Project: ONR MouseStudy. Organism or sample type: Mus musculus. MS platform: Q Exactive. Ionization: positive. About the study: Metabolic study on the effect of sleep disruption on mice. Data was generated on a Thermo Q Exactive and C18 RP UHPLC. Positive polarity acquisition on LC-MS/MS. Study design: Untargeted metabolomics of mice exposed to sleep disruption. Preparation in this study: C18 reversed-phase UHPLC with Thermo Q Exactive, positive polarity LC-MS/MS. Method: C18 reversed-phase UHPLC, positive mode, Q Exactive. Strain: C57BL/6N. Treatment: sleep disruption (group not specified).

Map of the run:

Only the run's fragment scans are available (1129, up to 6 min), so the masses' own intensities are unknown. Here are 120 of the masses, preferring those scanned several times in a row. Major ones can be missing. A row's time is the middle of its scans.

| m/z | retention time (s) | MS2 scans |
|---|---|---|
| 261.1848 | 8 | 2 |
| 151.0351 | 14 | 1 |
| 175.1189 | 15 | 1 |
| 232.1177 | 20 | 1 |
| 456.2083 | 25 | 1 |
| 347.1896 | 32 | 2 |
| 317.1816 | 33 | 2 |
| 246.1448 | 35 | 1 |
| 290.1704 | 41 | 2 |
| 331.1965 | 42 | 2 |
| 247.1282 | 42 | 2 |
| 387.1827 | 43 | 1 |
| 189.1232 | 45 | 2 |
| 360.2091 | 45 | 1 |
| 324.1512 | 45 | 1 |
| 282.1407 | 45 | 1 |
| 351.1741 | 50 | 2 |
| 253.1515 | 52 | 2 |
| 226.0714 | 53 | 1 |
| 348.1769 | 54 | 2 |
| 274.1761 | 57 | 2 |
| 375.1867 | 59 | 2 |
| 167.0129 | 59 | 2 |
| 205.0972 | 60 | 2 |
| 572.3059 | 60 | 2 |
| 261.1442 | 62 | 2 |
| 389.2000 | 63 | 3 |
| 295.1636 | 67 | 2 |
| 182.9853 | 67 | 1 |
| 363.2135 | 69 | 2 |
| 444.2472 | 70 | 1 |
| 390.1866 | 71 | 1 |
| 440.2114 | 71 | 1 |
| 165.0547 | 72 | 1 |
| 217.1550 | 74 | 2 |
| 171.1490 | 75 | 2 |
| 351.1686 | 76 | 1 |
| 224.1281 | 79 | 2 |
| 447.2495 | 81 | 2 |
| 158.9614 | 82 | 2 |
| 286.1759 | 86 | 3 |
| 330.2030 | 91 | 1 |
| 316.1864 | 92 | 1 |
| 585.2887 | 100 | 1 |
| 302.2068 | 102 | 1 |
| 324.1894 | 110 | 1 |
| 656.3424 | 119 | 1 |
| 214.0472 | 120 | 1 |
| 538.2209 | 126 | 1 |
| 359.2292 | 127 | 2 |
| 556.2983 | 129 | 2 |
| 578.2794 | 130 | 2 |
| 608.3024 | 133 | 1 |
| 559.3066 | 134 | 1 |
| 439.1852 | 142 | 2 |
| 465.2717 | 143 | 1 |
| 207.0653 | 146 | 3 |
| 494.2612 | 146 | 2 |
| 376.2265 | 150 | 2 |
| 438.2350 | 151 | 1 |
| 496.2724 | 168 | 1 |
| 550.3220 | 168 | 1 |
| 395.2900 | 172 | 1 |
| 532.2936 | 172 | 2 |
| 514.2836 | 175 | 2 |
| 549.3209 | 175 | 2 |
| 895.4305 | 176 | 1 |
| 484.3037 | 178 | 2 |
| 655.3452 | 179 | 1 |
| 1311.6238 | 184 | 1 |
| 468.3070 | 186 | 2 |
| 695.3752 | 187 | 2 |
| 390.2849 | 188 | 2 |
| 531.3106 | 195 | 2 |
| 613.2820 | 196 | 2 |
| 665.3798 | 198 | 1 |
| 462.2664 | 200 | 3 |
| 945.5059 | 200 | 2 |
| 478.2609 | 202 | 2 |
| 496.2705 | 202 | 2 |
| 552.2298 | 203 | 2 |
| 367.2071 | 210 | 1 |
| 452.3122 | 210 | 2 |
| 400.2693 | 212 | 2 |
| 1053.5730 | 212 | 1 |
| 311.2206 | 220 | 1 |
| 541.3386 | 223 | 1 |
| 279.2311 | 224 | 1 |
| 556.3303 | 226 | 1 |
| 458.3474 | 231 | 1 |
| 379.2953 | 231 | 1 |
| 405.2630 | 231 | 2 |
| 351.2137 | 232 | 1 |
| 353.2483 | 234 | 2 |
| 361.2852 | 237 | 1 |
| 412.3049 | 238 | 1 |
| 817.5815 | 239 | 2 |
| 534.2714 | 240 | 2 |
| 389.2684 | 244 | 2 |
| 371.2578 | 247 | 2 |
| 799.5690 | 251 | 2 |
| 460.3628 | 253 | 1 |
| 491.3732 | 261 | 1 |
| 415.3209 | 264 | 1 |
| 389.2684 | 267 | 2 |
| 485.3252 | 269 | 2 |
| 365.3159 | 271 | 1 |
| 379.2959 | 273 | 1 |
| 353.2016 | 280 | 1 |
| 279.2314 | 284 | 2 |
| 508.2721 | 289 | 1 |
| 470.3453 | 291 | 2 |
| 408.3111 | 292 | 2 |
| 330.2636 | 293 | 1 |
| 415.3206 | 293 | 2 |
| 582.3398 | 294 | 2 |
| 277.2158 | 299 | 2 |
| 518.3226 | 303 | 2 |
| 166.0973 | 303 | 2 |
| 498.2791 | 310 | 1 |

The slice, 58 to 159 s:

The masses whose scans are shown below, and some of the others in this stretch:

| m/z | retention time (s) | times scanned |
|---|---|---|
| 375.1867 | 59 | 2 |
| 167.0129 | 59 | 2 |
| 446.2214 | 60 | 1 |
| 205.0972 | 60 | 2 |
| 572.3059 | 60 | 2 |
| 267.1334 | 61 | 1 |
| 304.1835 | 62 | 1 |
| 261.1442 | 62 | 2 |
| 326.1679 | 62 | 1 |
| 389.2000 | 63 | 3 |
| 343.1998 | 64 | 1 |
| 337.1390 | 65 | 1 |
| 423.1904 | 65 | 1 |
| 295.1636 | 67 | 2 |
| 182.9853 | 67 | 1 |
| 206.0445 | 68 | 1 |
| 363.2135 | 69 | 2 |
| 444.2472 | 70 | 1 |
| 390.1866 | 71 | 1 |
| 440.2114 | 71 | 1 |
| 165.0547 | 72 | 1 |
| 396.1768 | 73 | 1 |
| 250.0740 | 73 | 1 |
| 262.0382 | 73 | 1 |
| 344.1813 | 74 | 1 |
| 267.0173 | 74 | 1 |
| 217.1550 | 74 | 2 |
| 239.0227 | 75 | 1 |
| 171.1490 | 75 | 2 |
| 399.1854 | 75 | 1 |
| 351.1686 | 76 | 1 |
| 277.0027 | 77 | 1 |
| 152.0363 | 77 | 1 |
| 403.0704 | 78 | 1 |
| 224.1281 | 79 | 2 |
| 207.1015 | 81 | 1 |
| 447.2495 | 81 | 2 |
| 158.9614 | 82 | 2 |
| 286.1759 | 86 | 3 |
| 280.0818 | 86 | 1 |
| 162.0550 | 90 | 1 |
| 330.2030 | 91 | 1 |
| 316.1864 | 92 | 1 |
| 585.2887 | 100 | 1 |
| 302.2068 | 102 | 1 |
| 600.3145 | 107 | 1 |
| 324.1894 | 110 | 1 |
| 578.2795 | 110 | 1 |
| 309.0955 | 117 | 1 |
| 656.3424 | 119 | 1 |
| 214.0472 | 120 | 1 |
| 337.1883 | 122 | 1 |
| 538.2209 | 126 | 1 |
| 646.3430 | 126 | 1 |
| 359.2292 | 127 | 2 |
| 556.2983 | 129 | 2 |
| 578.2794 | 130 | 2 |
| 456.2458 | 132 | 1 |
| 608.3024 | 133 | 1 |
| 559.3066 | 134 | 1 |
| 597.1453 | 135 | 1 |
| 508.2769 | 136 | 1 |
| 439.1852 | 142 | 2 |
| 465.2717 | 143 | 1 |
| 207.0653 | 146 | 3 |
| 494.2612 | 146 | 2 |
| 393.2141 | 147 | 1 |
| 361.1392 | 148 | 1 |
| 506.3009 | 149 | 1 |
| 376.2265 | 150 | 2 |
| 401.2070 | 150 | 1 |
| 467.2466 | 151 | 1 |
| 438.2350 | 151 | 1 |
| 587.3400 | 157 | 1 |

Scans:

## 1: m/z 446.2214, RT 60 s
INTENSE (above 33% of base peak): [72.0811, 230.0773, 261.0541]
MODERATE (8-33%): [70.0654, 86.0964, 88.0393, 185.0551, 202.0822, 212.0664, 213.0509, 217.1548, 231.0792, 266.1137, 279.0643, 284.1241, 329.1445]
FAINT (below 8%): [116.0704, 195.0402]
C18H32N5O8+; most likely C18H31N5O8 as [M+H]+. No structure assigned. This scan alone may not settle the call. Estimated probability 0.78.
Peak assignments: m/z 329.1445 C13H21N4O6+; m/z 284.1241 C12H18N3O5+; m/z 266.1137 C12H16N3O4+; m/z 230.0773 C8H12N3O5+; m/z 217.1548 C10H21N2O3+; m/z 213.0509 C8H9N2O5+; m/z 212.0664 C8H10N3O4+; m/z 202.0822 C7H12N3O4+; m/z 195.0402 C8H7N2O4+; m/z 185.0551 C7H9N2O4+; m/z 116.0704 C5H10NO2+; m/z 88.0393 C3H6NO2+; m/z 86.0964 C5H12N+; m/z 72.0811 C4H10N+; m/z 70.0654 C4H8N+

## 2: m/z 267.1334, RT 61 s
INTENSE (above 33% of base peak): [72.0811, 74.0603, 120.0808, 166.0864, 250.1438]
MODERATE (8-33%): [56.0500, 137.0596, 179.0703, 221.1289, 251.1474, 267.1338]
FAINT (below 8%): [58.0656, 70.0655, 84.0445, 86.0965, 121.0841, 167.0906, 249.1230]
[M+H]+ of C13H18N2O4; probably H-Thr-Phe-OH, CC(O)C(N)C(=O)NC(Cc1ccccc1)C(=O)O or a near isomer. Estimated probability 0.82. Class: Carboxylic acids and derivatives.
Peak assignments: m/z 267.1338 C13H19N2O4+ precursor; m/z 249.1230 C13H17N2O3+; m/z 221.1289 C12H17N2O2+; m/z 179.0703 C10H11O3+; m/z 166.0864 C9H12NO2+; m/z 137.0596 C8H9O2+; m/z 120.0808 C8H10N+; m/z 86.0965 C5H12N+; m/z 74.0603 C3H8NO+; m/z 72.0811 C4H10N+; m/z 56.0500 C3H6N+

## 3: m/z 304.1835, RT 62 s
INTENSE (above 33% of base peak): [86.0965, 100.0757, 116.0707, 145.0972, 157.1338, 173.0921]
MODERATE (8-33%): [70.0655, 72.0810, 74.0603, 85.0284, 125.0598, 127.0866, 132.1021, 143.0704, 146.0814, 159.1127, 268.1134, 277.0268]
Low-mass fragments fit 132.1021 C6H14NO2+, 100.0757 C5H10NO+, 86.0965 C5H12N+, 85.0284 C4H5O2+, 74.0603 C3H8NO+, 72.0810 C4H10N+, 70.0655 C4H8N+. Possible markers: 86.0965 (leucine or isoleucine immonium), 70.0655 (proline immonium).

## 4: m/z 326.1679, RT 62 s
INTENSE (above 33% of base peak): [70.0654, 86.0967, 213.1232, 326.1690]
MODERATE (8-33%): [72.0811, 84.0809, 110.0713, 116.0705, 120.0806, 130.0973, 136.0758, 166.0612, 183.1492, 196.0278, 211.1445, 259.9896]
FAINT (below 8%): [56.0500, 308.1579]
Best ion formula, uncertain: C13H25N3NaO5+. Estimated probability 0.80.
Peak assignments: m/z 326.1690 C13H25N3NaO5+ precursor; m/z 308.1579 C13H23N3NaO4+; m/z 213.1232 C10H17N2O3+; m/z 211.1445 C11H19N2O2+; m/z 183.1492 C10H19N2O+; m/z 166.0612 C7H8N3O2+; m/z 136.0758 C8H10NO+; m/z 130.0973 C5H12N3O+; m/z 120.0806 C8H10N+; m/z 116.0705 C5H10NO2+; m/z 110.0713 C5H8N3+; m/z 86.0967 C5H12N+; m/z 84.0809 C5H10N+; m/z 72.0811 C4H10N+; m/z 70.0654 C4H8N+; m/z 56.0500 C3H6N+

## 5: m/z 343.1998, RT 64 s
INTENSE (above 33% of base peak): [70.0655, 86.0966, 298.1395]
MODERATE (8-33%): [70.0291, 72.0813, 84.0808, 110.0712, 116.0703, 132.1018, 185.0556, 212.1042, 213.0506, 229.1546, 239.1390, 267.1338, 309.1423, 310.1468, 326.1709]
Low-mass fragments fit 116.0703 C5H10NO2+, 110.0712 C5H8N3+, 86.0966 C5H12N+, 84.0808 C5H10N+, 72.0813 C4H10N+, 70.0655 C4H8N+, 70.0291 C3H4NO+. Possible markers: 86.0966 (leucine or isoleucine immonium), 70.0655 (proline immonium).

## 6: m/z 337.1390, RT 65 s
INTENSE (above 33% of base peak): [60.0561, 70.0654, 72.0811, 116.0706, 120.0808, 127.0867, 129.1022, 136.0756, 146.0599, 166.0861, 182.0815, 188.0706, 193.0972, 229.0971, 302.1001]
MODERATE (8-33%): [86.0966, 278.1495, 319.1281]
C16H21N2O6+; most likely C16H20N2O6 as [M+H]+. No structure assigned. This scan alone may not settle the call. Estimated probability 0.87.
Peak assignments: m/z 319.1281 C16H19N2O5+; m/z 229.0971 C13H13N2O2+; m/z 193.0972 C10H13N2O2+; m/z 188.0706 C11H10NO2+; m/z 182.0815 C9H12NO3+; m/z 166.0861 C9H12NO2+; m/z 146.0599 C9H8NO+; m/z 136.0756 C8H10NO+; m/z 129.1022 C6H13N2O+; m/z 127.0867 C6H11N2O+; m/z 120.0808 C8H10N+; m/z 116.0706 C5H10NO2+; m/z 86.0966 C5H12N+; m/z 72.0811 C4H10N+; m/z 70.0654 C4H8N+

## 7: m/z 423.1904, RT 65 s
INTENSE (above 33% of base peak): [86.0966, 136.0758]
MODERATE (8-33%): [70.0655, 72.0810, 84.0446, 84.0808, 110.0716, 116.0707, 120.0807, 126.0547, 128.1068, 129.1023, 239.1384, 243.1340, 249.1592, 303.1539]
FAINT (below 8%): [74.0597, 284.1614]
Candidate ion formulas, none certain: C24H27N2O5+ 0.54. The first would be C24H26N2O5 as [M+H]+. Assuming C24H27N2O5+: fragment formulas: 249.1592 C14H21N2O2+, 243.1340 C11H19N2O4+, 239.1384 C12H19N2O3+, 136.0758 C8H10NO+, 129.1023 C6H13N2O+, 128.1068 C7H14NO+, 126.0547 C6H8NO2+, 120.0807 C8H10N+, 116.0707 C5H10NO2+, 86.0966 C5H12N+, 84.0808 C5H10N+, 84.0446 C4H6NO+, 74.0597 C3H8NO+, 72.0810 C4H10N+, 70.0655 C4H8N+.

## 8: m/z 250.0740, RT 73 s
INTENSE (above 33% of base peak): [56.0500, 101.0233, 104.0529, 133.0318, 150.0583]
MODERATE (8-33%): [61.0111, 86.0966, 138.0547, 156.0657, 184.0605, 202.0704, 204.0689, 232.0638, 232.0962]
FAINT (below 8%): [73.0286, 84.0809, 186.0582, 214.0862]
Likely N-succinyl methionine, CSCCC(NC(=O)CCC(=O)O)C(=O)O (C9H15NO5S, [M+H]+). Estimated probability 0.75. Class: Carboxylic acids and derivatives.
Chance of each structure for C9H15NO5S [M+H]+: N-succinyl methionine, CSCCC(NC(=O)CCC(=O)O)C(=O)O, p=75%; something else, p=25%
Peak assignments: m/z 232.0638 C9H14NO4S+; m/z 204.0689 C8H14NO3S+; m/z 202.0704 C8H12NO5+; m/z 186.0582 C8H12NO2S+; m/z 184.0605 C8H10NO4+; m/z 156.0657 C7H10NO3+; m/z 150.0583 C5H12NO2S+; m/z 138.0547 C7H8NO2+; m/z 133.0318 C5H9O2S+; m/z 104.0529 C4H10NS+; m/z 101.0233 C4H5O3+; m/z 86.0966 C5H12N+; m/z 84.0809 C5H10N+; m/z 73.0286 C3H5O2+; m/z 61.0111 C2H5S+; m/z 56.0500 C3H6N+

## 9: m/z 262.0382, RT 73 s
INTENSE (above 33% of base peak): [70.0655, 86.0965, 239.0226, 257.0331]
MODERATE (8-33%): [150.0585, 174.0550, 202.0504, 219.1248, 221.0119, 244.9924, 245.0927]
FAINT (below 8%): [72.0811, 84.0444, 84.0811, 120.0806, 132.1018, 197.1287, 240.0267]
Low-mass fragments fit 70.0655 C4H8N+. Possible markers: 70.0655 (proline immonium).

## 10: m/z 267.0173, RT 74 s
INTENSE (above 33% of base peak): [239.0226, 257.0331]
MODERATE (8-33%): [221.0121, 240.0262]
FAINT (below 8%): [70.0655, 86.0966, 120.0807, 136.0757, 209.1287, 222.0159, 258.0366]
Losses from the precursor: CO to 239.0226, CH2O2 to 221.0121.

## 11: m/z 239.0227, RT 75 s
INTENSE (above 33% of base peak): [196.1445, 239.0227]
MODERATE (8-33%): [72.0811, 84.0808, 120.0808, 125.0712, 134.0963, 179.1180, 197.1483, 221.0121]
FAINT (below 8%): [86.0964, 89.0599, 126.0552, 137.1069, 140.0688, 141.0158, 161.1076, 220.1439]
Losses from the precursor: H2O to 221.0121. Low-mass fragments fit 89.0599 C4H9O2+. Possible markers: 89.0599 (polyethylene glycol unit).

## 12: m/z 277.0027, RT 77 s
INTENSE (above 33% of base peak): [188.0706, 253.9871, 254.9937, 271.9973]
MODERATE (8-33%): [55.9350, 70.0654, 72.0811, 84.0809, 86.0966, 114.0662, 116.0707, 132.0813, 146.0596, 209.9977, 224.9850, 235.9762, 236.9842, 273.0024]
Low-mass fragments fit 72.0811 C4H10N+, 70.0654 C4H8N+. Possible markers: 70.0654 (proline immonium).

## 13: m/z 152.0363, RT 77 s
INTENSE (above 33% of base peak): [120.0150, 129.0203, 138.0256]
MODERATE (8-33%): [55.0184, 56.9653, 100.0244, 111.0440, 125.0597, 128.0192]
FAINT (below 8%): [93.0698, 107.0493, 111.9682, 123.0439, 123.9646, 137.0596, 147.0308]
Low-mass fragments fit 55.0184 C3H3O+.

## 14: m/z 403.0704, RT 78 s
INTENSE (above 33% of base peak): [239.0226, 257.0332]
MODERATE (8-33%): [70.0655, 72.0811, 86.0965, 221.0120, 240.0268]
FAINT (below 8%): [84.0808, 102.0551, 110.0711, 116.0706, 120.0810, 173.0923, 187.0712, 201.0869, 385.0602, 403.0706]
Candidate ion formulas, none certain: C17H15N4O6S+ 0.54. The first would be C17H14N4O6S as [M+H]+. Assuming C17H15N4O6S+: assigned product ions: 385.0602 C17H13N4O5S+, 239.0226 C8H7N4O3S+, 120.0810 C8H10N+, 110.0711 C5H8N3+, 102.0551 C4H8NO2+, 70.0655 C4H8N+.

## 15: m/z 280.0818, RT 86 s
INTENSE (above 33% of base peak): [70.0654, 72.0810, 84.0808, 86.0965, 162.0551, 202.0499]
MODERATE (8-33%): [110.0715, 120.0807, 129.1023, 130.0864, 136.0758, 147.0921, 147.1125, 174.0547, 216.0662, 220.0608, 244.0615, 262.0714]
Best ion formula, uncertain: C13H14NO6+. Estimated probability 0.65.
Peak assignments: m/z 262.0714 C13H12NO5+; m/z 244.0615 C13H10NO4+; m/z 220.0608 C11H10NO4+; m/z 216.0662 C12H10NO3+; m/z 202.0499 C11H8NO3+; m/z 174.0547 C10H8NO2+; m/z 162.0551 C9H8NO2+; m/z 136.0758 C8H10NO+; m/z 120.0807 C8H10N+; m/z 84.0808 C5H10N+; m/z 70.0654 C4H8N+

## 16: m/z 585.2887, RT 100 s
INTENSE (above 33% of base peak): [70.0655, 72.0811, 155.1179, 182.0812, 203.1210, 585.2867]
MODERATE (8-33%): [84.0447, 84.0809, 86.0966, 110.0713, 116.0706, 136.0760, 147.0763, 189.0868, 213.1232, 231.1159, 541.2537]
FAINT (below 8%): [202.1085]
Low-mass fragments fit 155.1179 C8H15N2O+, 147.0763 C5H11N2O3+, 136.0760 C8H10NO+, 116.0706 C5H10NO2+, 86.0966 C5H12N+, 84.0809 C5H10N+, 84.0447 C4H6NO+, 72.0811 C4H10N+, 70.0655 C4H8N+. Possible markers: 136.0760 (tyrosine immonium), 86.0966 (leucine or isoleucine immonium), 84.0809 (lysine or pipecolate immonium).

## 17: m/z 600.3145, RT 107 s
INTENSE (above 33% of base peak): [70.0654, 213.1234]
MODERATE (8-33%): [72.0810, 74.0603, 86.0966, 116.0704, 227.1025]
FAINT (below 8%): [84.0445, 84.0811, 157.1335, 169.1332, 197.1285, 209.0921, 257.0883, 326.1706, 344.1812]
Low-mass fragments fit 116.0704 C5H10NO2+, 86.0966 C5H12N+, 74.0603 C3H8NO+, 72.0810 C4H10N+, 70.0654 C4H8N+. Possible markers: 86.0966 (leucine or isoleucine immonium), 70.0654 (proline immonium).

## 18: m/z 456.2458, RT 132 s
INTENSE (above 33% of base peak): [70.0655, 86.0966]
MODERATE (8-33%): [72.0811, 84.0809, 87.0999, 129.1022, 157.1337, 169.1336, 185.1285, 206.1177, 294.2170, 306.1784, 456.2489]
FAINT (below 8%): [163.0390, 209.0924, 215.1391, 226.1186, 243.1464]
Best ion formula, uncertain: C20H34N5O7+. The call may need more than this one scan. Estimated probability 0.58.
Peak assignments: m/z 456.2489 C20H34N5O7+ precursor; m/z 294.2170 C16H28N3O2+; m/z 226.1186 C10H16N3O3+; m/z 215.1391 C10H19N2O3+; m/z 209.0924 C10H13N2O3+; m/z 206.1177 C12H16NO2+; m/z 185.1285 C9H17N2O2+; m/z 169.1336 C9H17N2O+; m/z 163.0390 C9H7O3+; m/z 157.1337 C8H17N2O+; m/z 129.1022 C6H13N2O+; m/z 86.0966 C5H12N+; m/z 84.0809 C5H10N+; m/z 72.0811 C4H10N+; m/z 70.0655 C4H8N+

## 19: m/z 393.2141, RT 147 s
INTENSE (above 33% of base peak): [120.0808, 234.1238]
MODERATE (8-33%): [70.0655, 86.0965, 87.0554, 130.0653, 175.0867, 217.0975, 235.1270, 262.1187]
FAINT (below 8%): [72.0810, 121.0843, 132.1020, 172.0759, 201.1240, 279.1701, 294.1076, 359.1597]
Tentatively Asn-Phe-Leu, CC(C)CC(NC(=O)C(Cc1ccccc1)NC(=O)C(N)CC(N)=O)C(=O)O or a related isomer (C19H28N4O5, [M+H]+). Estimated probability 0.53.
Chance of each structure for C19H28N4O5 [M+H]+: Asn-Phe-Leu, CC(C)CC(NC(=O)C(Cc1ccccc1)NC(=O)C(N)CC(N)=O)C(=O)O, p=32%; Asn-Phe-Ile, CCC(C)C(NC(=O)C(Cc1ccccc1)NC(=O)C(N)CC(N)=O)C(=O)O, p=9%; something else, p=59%
Peak assignments: m/z 294.1076 C13H16N3O5+; m/z 279.1701 C15H23N2O3+; m/z 262.1187 C13H16N3O3+; m/z 234.1238 C12H16N3O2+; m/z 217.0975 C12H13N2O2+; m/z 201.1240 C9H17N2O3+; m/z 175.0867 C10H11N2O+; m/z 172.0759 C11H10NO+; m/z 132.1020 C6H14NO2+; m/z 130.0653 C9H8N+; m/z 120.0808 C8H10N+; m/z 87.0554 C3H7N2O+; m/z 86.0965 C5H12N+; m/z 72.0810 C4H10N+; m/z 70.0655 C4H8N+

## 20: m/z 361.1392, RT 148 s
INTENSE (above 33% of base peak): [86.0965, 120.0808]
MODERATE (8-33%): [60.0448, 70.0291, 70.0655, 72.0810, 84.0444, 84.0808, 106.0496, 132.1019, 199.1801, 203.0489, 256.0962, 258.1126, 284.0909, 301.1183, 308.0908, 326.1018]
Best ion formula, uncertain: C18H21N2O6+. This ion alone may not settle the call. Estimated probability 0.62.
Peak assignments: m/z 326.1018 C18H16NO5+; m/z 308.0908 C18H14NO4+; m/z 301.1183 C16H17N2O4+; m/z 284.0909 C16H14NO4+; m/z 258.1126 C15H16NO3+; m/z 256.0962 C15H14NO3+; m/z 132.1019 C6H14NO2+; m/z 120.0808 C8H10N+; m/z 106.0496 C3H8NO3+; m/z 86.0965 C5H12N+; m/z 84.0808 C5H10N+; m/z 84.0444 C4H6NO+; m/z 72.0810 C4H10N+; m/z 70.0655 C4H8N+; m/z 70.0291 C3H4NO+; m/z 60.0448 C2H6NO+

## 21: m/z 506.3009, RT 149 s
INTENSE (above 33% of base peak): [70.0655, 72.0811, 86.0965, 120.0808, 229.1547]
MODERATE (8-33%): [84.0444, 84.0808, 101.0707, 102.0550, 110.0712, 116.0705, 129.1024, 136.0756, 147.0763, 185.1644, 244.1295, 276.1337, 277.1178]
Candidate ion formulas, none certain: C30H40N3O4+ 0.25. Low-mass fragments fit 147.0763 C5H11N2O3+, 129.1024 C6H13N2O+, 120.0808 C8H10N+, 116.0705 C5H10NO2+, 110.0712 C5H8N3+, 102.0550 C4H8NO2+, 101.0707 C4H9N2O+, 86.0965 C5H12N+, 84.0808 C5H10N+, 84.0444 C4H6NO+, 72.0811 C4H10N+, 70.0655 C4H8N+. Possible markers: 120.0808 (phenylalanine immonium), 86.0965 (leucine or isoleucine immonium), 84.0808 (lysine or pipecolate immonium).

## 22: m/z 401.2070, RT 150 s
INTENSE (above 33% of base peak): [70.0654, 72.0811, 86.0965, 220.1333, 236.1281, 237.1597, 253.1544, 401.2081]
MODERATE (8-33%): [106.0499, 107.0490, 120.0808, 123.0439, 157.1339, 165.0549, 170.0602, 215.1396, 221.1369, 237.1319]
C22H29N2O5+; most likely C22H28N2O5 as [M+H]+. No structure assigned. Estimated probability 0.88.
Chance of each structure for C22H28N2O5 [M+H]+: O=C(CCc1ccc(O)cc1)NCCCCNC(=O)CCc1ccc(O)c(O)c1 (in silico), p=22%; something else, p=78%
Peak assignments: m/z 401.2081 C22H29N2O5+ precursor; m/z 253.1544 C13H21N2O3+; m/z 237.1597 C13H21N2O2+; m/z 236.1281 C13H18NO3+; m/z 220.1333 C13H18NO2+; m/z 215.1396 C10H19N2O3+; m/z 170.0602 C11H8NO+; m/z 165.0549 C9H9O3+; m/z 157.1339 C8H17N2O+; m/z 123.0439 C7H7O2+; m/z 120.0808 C8H10N+; m/z 107.0490 C7H7O+; m/z 106.0499 C3H8NO3+; m/z 86.0965 C5H12N+; m/z 72.0811 C4H10N+; m/z 70.0654 C4H8N+

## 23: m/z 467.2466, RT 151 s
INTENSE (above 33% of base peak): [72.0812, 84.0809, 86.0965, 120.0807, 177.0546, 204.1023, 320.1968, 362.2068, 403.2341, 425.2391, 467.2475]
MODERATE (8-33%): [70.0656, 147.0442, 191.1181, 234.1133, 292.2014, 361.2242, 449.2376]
Losses from the precursor: H2O to 449.2376. Low-mass fragments fit 120.0807 C8H10N+, 86.0965 C5H12N+, 84.0809 C5H10N+, 72.0812 C4H10N+, 70.0656 C4H8N+. Possible markers: 120.0807 (phenylalanine immonium), 86.0965 (leucine or isoleucine immonium), 84.0809 (lysine or pipecolate immonium).

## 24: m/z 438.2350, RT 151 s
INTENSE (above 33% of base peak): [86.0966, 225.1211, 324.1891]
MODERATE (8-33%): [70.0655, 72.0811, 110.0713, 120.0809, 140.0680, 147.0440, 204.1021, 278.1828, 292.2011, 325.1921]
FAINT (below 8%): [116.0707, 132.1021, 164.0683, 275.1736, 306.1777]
The ion is C25H32N3O4+.

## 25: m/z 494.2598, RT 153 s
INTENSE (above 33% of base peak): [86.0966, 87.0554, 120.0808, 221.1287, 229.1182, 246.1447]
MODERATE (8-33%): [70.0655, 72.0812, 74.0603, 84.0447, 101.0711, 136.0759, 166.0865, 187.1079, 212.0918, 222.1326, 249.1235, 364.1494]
Low-mass fragments fit 136.0759 C8H10NO+, 120.0808 C8H10N+, 101.0711 C4H9N2O+, 87.0554 C3H7N2O+, 86.0966 C5H12N+, 84.0447 C4H6NO+, 74.0603 C3H8NO+, 72.0812 C4H10N+, 70.0655 C4H8N+. Possible markers: 136.0759 (tyrosine immonium), 120.0808 (phenylalanine immonium), 86.0966 (leucine or isoleucine immonium).

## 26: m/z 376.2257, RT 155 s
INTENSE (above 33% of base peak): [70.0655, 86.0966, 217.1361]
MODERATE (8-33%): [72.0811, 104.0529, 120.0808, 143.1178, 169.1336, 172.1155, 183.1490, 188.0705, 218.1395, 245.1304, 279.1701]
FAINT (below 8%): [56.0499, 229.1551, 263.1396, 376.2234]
C20H30N3O4+; most likely C20H29N3O4 as [M+H]+. No structure assigned. Estimated probability 0.75.
Peak assignments: m/z 376.2234 C20H30N3O4+ precursor; m/z 279.1701 C15H23N2O3+; m/z 263.1396 C14H19N2O3+; m/z 229.1551 C11H21N2O3+; m/z 188.0705 C11H10NO2+; m/z 183.1490 C10H19N2O+; m/z 169.1336 C9H17N2O+; m/z 143.1178 C7H15N2O+; m/z 120.0808 C8H10N+; m/z 86.0966 C5H12N+; m/z 72.0811 C4H10N+; m/z 70.0655 C4H8N+; m/z 56.0499 C3H6N+

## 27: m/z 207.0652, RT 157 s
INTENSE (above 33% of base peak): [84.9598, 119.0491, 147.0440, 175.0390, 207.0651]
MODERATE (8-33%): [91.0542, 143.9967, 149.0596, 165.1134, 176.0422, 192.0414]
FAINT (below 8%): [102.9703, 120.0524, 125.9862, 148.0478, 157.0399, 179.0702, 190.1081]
Likely Sinapic acid, COc1cc(C=CC(=O)O)cc(OC)c1O (C11H12O5, [M+H-H2O]+). Estimated probability 0.83. Class: Cinnamic acids and derivatives.
Chance of each structure for C11H12O5 [M+H-H2O]+: Sinapic acid, COc1cc(C=CC(=O)O)cc(OC)c1O, p=83%; something else, p=17%
Peak assignments: m/z 207.0651 C11H11O4+ precursor; m/z 192.0414 C10H8O4+•; m/z 179.0702 C10H11O3+; m/z 175.0390 C10H7O3+; m/z 149.0596 C9H9O2+; m/z 147.0440 C9H7O2+ coumaroyl acylium; m/z 119.0491 C8H7O+; m/z 91.0542 C7H7+ benzyl/tropylium

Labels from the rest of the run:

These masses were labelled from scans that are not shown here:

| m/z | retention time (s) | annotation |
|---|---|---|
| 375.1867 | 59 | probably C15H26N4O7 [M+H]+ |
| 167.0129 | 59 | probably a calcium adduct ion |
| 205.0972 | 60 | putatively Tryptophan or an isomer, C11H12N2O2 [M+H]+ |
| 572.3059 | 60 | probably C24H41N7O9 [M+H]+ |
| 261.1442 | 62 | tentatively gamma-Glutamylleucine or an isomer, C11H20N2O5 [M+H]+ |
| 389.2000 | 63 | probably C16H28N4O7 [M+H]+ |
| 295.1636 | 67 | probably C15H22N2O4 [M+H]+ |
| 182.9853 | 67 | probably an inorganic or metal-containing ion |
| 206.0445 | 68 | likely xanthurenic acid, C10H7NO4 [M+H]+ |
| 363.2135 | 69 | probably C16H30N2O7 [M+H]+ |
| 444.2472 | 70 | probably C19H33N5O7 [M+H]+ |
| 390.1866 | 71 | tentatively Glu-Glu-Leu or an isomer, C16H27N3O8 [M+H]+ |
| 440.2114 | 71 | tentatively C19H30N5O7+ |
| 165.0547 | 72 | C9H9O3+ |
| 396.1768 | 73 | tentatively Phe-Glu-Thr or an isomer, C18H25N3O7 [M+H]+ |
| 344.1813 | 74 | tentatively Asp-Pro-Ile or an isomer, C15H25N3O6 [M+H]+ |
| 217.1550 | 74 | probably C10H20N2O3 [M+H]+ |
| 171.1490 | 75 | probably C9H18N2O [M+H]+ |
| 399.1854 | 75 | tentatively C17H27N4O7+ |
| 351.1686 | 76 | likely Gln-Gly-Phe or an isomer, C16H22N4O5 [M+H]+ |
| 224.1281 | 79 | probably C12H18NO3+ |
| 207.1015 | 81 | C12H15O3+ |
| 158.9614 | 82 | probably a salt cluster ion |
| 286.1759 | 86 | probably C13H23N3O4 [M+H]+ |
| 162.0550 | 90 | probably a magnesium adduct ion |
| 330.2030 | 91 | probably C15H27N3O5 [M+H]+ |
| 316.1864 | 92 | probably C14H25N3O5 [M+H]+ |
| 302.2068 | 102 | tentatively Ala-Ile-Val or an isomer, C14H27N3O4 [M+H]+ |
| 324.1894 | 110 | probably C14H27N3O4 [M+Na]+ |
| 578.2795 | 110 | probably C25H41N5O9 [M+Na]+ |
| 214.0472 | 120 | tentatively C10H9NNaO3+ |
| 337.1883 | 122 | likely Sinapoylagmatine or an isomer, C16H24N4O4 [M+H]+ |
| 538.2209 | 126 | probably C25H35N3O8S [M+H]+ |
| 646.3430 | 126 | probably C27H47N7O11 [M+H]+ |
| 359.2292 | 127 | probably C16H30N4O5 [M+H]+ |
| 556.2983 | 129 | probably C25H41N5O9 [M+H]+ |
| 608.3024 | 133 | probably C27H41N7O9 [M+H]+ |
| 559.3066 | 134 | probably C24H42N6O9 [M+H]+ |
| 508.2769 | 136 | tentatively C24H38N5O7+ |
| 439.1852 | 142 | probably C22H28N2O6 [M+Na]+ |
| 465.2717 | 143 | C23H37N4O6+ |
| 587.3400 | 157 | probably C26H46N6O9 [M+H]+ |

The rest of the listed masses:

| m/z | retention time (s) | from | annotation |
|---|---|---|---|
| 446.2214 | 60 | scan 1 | probably C18H31N5O8 [M+H]+ |
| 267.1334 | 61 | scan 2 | likely H-Thr-Phe-OH or an isomer, C13H18N2O4 [M+H]+ |
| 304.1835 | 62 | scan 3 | unlabelled |
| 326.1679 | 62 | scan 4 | tentatively C13H25N3NaO5+ |
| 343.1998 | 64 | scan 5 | unlabelled |
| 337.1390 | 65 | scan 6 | probably C16H20N2O6 [M+H]+ |
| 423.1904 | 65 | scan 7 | unlabelled |
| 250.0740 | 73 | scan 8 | likely N-succinyl methionine, C9H15NO5S [M+H]+ |
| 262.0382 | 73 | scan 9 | unlabelled |
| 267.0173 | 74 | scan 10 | unlabelled |
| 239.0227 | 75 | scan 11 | unlabelled |
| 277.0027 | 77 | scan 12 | unlabelled |
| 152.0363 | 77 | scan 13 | unlabelled |
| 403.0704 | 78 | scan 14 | unlabelled |
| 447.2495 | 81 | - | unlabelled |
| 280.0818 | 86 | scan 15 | tentatively C13H14NO6+ |
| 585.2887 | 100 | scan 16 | unlabelled |
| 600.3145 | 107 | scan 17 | unlabelled |
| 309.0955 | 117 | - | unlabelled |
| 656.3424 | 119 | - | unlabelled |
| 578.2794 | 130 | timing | probably [M+Na]+ of the molecule that gives 556.2983 (C25H41N5O9) |
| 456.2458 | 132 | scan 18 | tentatively C20H34N5O7+ |
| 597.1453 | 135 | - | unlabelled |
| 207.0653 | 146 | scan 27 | likely Sinapic acid, C11H12O5 [M+H-H2O]+ |
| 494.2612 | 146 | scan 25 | unlabelled |
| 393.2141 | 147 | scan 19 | tentatively Asn-Phe-Leu or an isomer, C19H28N4O5 [M+H]+ |
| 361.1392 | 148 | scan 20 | tentatively C18H21N2O6+ |
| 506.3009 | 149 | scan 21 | unlabelled |
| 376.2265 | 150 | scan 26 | probably C20H29N3O4 [M+H]+ |
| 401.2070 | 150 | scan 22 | probably C22H28N2O5 [M+H]+ |
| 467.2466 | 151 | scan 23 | unlabelled |
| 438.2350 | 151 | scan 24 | probably C25H32N3O4+ |

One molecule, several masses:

- At 129 s, 2 masses probably come from one molecule, C25H41N5O9: 556.2983 [M+H]+ and 578.2794 [M+Na]+.